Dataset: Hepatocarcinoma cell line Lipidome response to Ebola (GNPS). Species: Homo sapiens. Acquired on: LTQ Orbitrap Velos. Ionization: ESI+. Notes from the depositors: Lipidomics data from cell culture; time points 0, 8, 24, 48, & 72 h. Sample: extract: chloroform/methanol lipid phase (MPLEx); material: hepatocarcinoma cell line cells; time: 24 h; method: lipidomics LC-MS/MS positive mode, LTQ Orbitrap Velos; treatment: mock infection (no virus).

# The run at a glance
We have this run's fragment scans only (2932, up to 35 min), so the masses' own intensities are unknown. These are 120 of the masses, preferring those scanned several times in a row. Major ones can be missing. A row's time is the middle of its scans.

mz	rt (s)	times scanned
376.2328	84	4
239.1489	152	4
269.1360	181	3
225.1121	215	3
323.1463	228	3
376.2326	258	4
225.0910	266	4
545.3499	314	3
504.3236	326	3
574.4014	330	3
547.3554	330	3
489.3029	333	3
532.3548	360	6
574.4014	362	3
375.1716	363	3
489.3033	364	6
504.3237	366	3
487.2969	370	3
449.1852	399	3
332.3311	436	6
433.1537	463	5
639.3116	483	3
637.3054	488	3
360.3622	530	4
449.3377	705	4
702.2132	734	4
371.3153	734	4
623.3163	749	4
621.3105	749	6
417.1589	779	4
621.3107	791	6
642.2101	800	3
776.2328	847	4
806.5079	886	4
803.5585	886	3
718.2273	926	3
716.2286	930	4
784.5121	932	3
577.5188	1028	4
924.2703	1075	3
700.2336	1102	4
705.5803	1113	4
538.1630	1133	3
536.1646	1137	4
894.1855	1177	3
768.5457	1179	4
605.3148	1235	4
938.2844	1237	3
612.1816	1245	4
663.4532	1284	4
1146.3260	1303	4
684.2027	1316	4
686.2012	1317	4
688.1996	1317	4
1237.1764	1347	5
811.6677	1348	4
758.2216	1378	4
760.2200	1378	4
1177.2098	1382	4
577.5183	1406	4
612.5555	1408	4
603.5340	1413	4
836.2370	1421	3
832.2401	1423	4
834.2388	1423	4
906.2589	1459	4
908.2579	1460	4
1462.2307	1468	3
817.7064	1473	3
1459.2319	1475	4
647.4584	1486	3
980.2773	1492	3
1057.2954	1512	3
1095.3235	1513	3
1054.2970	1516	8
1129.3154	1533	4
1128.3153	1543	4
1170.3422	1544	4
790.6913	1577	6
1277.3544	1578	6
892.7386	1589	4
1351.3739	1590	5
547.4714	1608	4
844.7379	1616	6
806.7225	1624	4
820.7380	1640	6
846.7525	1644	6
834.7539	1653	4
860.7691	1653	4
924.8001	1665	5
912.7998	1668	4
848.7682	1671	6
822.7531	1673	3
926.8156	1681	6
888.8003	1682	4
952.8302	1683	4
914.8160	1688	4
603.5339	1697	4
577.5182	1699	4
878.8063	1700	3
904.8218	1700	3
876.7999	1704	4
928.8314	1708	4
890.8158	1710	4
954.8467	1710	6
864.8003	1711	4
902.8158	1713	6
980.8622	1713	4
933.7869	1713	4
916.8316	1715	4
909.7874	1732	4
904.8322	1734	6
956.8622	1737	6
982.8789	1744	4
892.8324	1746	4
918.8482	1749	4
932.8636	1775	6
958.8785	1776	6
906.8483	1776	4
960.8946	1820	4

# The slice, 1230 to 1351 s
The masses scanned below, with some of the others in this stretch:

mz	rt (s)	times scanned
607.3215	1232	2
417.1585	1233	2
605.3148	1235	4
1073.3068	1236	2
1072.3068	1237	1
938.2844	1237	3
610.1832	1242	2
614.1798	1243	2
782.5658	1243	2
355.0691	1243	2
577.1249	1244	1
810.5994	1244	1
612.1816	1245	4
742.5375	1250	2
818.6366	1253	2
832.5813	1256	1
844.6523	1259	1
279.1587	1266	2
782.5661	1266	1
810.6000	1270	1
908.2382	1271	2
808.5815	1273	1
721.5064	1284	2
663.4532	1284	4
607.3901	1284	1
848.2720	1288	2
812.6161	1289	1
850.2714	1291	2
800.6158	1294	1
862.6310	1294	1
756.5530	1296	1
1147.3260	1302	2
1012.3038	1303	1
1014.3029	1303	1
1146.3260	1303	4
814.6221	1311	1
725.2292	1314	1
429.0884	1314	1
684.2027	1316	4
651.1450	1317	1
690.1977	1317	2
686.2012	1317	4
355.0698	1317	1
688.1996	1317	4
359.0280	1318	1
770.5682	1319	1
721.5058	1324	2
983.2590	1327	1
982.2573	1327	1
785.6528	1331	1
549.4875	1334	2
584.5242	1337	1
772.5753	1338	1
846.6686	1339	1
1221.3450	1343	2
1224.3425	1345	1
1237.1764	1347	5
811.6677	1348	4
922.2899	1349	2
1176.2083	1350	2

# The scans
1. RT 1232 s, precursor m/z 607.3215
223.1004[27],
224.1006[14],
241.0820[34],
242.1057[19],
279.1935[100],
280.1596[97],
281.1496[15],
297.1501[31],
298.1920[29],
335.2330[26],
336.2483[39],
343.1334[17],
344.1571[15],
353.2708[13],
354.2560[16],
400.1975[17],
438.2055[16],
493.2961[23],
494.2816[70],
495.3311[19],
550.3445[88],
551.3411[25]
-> Tentative composition C33H51O6P2+. What was isolated is the M+2 isotope of that ion.

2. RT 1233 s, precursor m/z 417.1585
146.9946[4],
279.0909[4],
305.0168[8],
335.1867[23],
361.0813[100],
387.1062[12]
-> Composition C19H31O6P2+; not identified further. A better scan would help confirm this. Much of the strong signal is not assigned to this ion.

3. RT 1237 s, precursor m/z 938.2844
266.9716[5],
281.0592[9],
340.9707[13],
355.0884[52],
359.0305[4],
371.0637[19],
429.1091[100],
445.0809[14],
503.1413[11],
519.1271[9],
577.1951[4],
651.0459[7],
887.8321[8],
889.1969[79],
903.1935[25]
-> Reads as siloxane background ion. A better scan would help confirm this. Confidence 0.93.

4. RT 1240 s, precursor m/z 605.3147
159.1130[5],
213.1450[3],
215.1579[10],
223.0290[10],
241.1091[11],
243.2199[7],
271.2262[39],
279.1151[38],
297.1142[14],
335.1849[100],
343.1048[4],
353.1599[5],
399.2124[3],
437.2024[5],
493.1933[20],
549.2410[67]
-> Composition C33H51O6P2+; not identified further. A better scan would help confirm this.

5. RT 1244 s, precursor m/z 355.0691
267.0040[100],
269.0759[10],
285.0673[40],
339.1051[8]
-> Reads as siloxane background ion. A better scan would help confirm this. Confidence 0.93.

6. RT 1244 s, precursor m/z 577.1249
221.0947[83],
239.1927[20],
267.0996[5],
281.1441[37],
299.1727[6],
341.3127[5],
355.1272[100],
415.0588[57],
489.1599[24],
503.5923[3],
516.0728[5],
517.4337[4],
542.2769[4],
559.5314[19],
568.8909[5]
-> Reads as siloxane background ion. A better scan would help confirm this. Confidence 0.93.

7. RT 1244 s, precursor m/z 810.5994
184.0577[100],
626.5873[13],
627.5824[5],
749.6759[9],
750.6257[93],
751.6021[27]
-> Tentative composition C46H85NO8P+. A better scan would help confirm this.

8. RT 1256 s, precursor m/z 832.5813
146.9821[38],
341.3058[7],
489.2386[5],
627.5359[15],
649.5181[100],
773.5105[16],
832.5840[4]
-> A weak lead: PC 38:4, C46H84NO8P, [M+Na]+. Confidence 0.50.
Peaks: 146.9821 C2H5NaO4P+ | 341.3058 C21H41O3+ | 489.2386 C25H39NaO6P+ | 627.5359 C41H71O4+ | 773.5105 C43H75NaO8P+ (C3H9N lost) | 832.5840 C46H84NNaO8P+ precursor

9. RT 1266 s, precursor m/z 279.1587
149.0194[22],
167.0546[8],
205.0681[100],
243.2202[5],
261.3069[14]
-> Tentative composition C16H23O4+. Much of the strong signal is not assigned to this ion.

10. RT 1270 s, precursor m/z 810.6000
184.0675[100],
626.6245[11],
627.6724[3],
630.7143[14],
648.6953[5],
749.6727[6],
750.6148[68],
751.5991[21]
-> Tentative composition C46H85NO8P+. Much of the strong signal is not assigned to this ion.

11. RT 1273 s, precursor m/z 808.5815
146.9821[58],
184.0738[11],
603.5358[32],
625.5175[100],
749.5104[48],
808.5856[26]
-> Composition C44H84NNaO8P+; not identified further. Confidence 0.95. Class: Glycerophospholipids.
Peaks: 146.9821 C2H5NaO4P+ | 603.5358 C39H71O4+ | 749.5104 C41H75NaO8P+ (C3H9N lost) | 808.5856 C44H84NNaO8P+ precursor

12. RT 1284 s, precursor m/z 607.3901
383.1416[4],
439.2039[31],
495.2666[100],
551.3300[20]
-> Likely formula C38H55O4P ([M+H]+, ion C38H56O4P+). Confidence 0.88. Class: Organic phosphoric acids and derivatives.
Possible structures for C38H55O4P [M+H]+ (probability): CC(C)(C)c1ccc(OP(=O)(Oc2ccc(C(C)(C)C)cc2C(C)(C)C)Oc2ccc(C(C)(C)C)cc2C(C)(C)C)cc1 (in silico) (16%) | (2-tert-butylphenyl) bis(2,4-ditert-butylphenyl) phosphate, CC(C)(C)c1ccc(OP(=O)(Oc2ccccc2C(C)(C)C)Oc2ccc(C(C)(C)C)cc2C(C)(C)C)c(C(C)(C)C)c1 (4%) | none of these (80%)
Peaks: 439.2039 C26H32O4P+ | 495.2666 C30H40O4P+ | 551.3300 C34H48O4P+ (C4H8 lost)

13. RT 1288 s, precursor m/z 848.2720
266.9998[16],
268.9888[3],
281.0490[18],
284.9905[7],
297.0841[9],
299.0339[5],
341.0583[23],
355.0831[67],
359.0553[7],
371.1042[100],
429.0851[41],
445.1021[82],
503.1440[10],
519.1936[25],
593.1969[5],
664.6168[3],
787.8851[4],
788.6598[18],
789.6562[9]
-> Reads as siloxane background ion. A better scan would help confirm this. Confidence 0.93.

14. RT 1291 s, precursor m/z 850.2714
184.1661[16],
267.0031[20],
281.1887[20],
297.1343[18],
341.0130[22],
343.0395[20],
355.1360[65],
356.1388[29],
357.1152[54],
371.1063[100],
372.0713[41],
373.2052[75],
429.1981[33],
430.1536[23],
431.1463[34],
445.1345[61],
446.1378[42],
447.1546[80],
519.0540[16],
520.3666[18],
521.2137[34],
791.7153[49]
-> Reads as siloxane background ion. A better scan would help confirm this. Confidence 0.93.

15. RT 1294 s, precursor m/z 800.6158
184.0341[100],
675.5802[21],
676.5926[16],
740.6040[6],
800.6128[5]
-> Tentative composition C45H87NO8P+.

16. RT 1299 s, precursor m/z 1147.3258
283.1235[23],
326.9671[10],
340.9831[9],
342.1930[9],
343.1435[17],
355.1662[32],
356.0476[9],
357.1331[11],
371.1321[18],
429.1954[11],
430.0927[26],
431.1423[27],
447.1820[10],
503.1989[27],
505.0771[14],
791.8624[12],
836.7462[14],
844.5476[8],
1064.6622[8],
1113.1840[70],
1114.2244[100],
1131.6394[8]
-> Tentative composition C54H60NaO26+. Much of the strong signal is not assigned to this ion.

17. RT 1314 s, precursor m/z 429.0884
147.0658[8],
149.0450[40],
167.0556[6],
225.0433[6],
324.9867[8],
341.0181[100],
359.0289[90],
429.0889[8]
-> Reads as siloxane background ion. Confidence 0.95.

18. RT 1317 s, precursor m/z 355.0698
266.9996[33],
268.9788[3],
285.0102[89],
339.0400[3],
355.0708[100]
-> Reads as siloxane background ion. Confidence 0.95.

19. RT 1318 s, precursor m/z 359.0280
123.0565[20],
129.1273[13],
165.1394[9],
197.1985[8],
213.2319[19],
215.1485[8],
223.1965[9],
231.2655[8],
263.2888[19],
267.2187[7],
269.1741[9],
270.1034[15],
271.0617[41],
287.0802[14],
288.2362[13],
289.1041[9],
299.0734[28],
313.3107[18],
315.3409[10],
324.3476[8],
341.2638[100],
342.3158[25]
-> By mass alone: 129.1273 C8H17O+.

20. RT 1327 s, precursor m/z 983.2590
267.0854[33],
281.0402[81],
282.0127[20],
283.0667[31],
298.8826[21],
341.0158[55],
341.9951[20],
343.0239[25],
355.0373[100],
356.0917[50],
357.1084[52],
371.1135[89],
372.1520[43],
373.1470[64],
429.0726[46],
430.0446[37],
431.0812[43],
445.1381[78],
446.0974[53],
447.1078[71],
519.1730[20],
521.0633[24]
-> Reads as siloxane background ion. A better scan would help confirm this. Confidence 0.93.

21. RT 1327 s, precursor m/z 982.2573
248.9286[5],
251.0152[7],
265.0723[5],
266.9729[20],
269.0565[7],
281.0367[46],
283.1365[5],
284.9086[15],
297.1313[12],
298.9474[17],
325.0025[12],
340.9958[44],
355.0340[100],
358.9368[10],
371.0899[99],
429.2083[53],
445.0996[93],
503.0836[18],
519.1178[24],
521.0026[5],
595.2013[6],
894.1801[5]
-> Reads as siloxane background ion. A better scan would help confirm this. Confidence 0.93.

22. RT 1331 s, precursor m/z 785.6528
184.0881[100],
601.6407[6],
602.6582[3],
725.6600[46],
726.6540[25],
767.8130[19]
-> Likely the lipid SM 40:2;O2 (C45H89N2O6P, [M+H]+). Confidence 0.85.
Peaks: 601.6407 C41H81N2+ | 726.6540 C44H89NO4P+ (CHNO2 lost)

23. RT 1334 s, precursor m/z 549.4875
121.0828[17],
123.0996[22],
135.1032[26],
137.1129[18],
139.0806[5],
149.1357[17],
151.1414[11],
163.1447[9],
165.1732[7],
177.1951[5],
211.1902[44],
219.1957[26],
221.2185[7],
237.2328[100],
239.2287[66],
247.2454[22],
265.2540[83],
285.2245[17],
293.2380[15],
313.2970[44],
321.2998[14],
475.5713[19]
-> Tentative composition C35H65O4+.

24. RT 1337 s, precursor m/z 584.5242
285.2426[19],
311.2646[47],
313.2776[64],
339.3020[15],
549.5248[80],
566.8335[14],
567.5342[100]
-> Tentative composition C35H70NO5+. Much of the strong signal is not assigned to this ion.

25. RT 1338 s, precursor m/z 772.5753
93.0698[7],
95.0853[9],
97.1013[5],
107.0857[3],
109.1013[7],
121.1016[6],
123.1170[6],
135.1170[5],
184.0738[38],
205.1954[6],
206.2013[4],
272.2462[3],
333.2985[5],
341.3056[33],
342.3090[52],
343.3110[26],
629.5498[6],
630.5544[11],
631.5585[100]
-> Precursor loses C2H8NO4P to 631.5585. By mass alone: 123.1170 C9H15+, 121.1016 C9H13+, 109.1013 C8H13+, 97.1013 C7H13+, 95.0853 C7H11+, 93.0698 C7H9+.

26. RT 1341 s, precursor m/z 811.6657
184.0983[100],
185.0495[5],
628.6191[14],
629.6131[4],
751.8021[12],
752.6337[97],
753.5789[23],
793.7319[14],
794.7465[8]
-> Likely the lipid SM 42:3;O2 (C47H91N2O6P, [M+H]+). A better scan would help confirm this. Confidence 0.75.
Peaks: 752.6337 C45H87NO5P+ (C2H5NO lost)

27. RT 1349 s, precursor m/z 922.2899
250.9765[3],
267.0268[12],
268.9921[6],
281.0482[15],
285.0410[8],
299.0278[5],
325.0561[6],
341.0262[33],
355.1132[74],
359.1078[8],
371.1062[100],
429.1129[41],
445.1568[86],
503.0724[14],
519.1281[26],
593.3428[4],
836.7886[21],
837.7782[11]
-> Reads as siloxane background ion. A better scan would help confirm this. Confidence 0.93.

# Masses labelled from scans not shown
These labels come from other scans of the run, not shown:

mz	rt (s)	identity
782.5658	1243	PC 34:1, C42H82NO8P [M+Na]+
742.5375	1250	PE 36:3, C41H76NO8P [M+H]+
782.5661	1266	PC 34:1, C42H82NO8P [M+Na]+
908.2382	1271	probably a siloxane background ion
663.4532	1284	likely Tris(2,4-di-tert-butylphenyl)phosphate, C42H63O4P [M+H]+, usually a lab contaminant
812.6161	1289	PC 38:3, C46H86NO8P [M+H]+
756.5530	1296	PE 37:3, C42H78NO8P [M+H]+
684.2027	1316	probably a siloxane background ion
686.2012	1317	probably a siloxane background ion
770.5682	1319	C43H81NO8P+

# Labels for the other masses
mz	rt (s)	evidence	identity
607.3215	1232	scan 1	perhaps an isotope peak of C33H51O6P2+
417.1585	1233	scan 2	probably C19H31O6P2+ (the spectrum may be mixed)
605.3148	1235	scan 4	probably C33H51O6P2+
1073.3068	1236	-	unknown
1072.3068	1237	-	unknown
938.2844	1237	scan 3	probably a siloxane background ion
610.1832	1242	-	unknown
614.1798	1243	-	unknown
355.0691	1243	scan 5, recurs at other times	probably a siloxane background ion (perhaps background, or a peak's tail)
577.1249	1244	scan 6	probably a siloxane background ion
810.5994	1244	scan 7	tentatively C46H85NO8P+
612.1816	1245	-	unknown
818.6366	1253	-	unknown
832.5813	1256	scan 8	tentatively PC 38:4, C46H84NO8P [M+Na]+
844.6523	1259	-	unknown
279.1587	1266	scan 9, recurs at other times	tentatively C16H23O4+ (the spectrum may be mixed) (perhaps background, or a peak's tail)
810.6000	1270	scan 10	tentatively C46H85NO8P+ (the spectrum may be mixed)
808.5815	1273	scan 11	C44H84NNaO8P+
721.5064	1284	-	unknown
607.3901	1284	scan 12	probably C38H55O4P [M+H]+
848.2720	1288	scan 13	probably a siloxane background ion
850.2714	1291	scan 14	probably a siloxane background ion
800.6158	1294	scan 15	tentatively C45H87NO8P+
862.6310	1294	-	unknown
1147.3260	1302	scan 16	tentatively C54H60NaO26+ (the spectrum may be mixed)
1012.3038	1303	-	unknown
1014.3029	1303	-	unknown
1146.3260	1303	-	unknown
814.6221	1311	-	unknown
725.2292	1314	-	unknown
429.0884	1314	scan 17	probably a siloxane background ion
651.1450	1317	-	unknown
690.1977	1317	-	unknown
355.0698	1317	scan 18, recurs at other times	probably a siloxane background ion (perhaps background, or a peak's tail)
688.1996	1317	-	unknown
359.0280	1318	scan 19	unknown
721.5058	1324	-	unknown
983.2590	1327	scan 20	probably a siloxane background ion
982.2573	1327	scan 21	probably a siloxane background ion
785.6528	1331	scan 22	likely SM 40:2;O2, C45H89N2O6P [M+H]+
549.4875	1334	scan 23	tentatively C35H65O4+
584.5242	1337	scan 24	tentatively C35H70NO5+ (the spectrum may be mixed)
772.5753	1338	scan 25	unknown
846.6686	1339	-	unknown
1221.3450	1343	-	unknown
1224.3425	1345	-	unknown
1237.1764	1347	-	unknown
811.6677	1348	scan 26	likely SM 42:3;O2, C47H91N2O6P [M+H]+
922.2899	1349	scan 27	probably a siloxane background ion
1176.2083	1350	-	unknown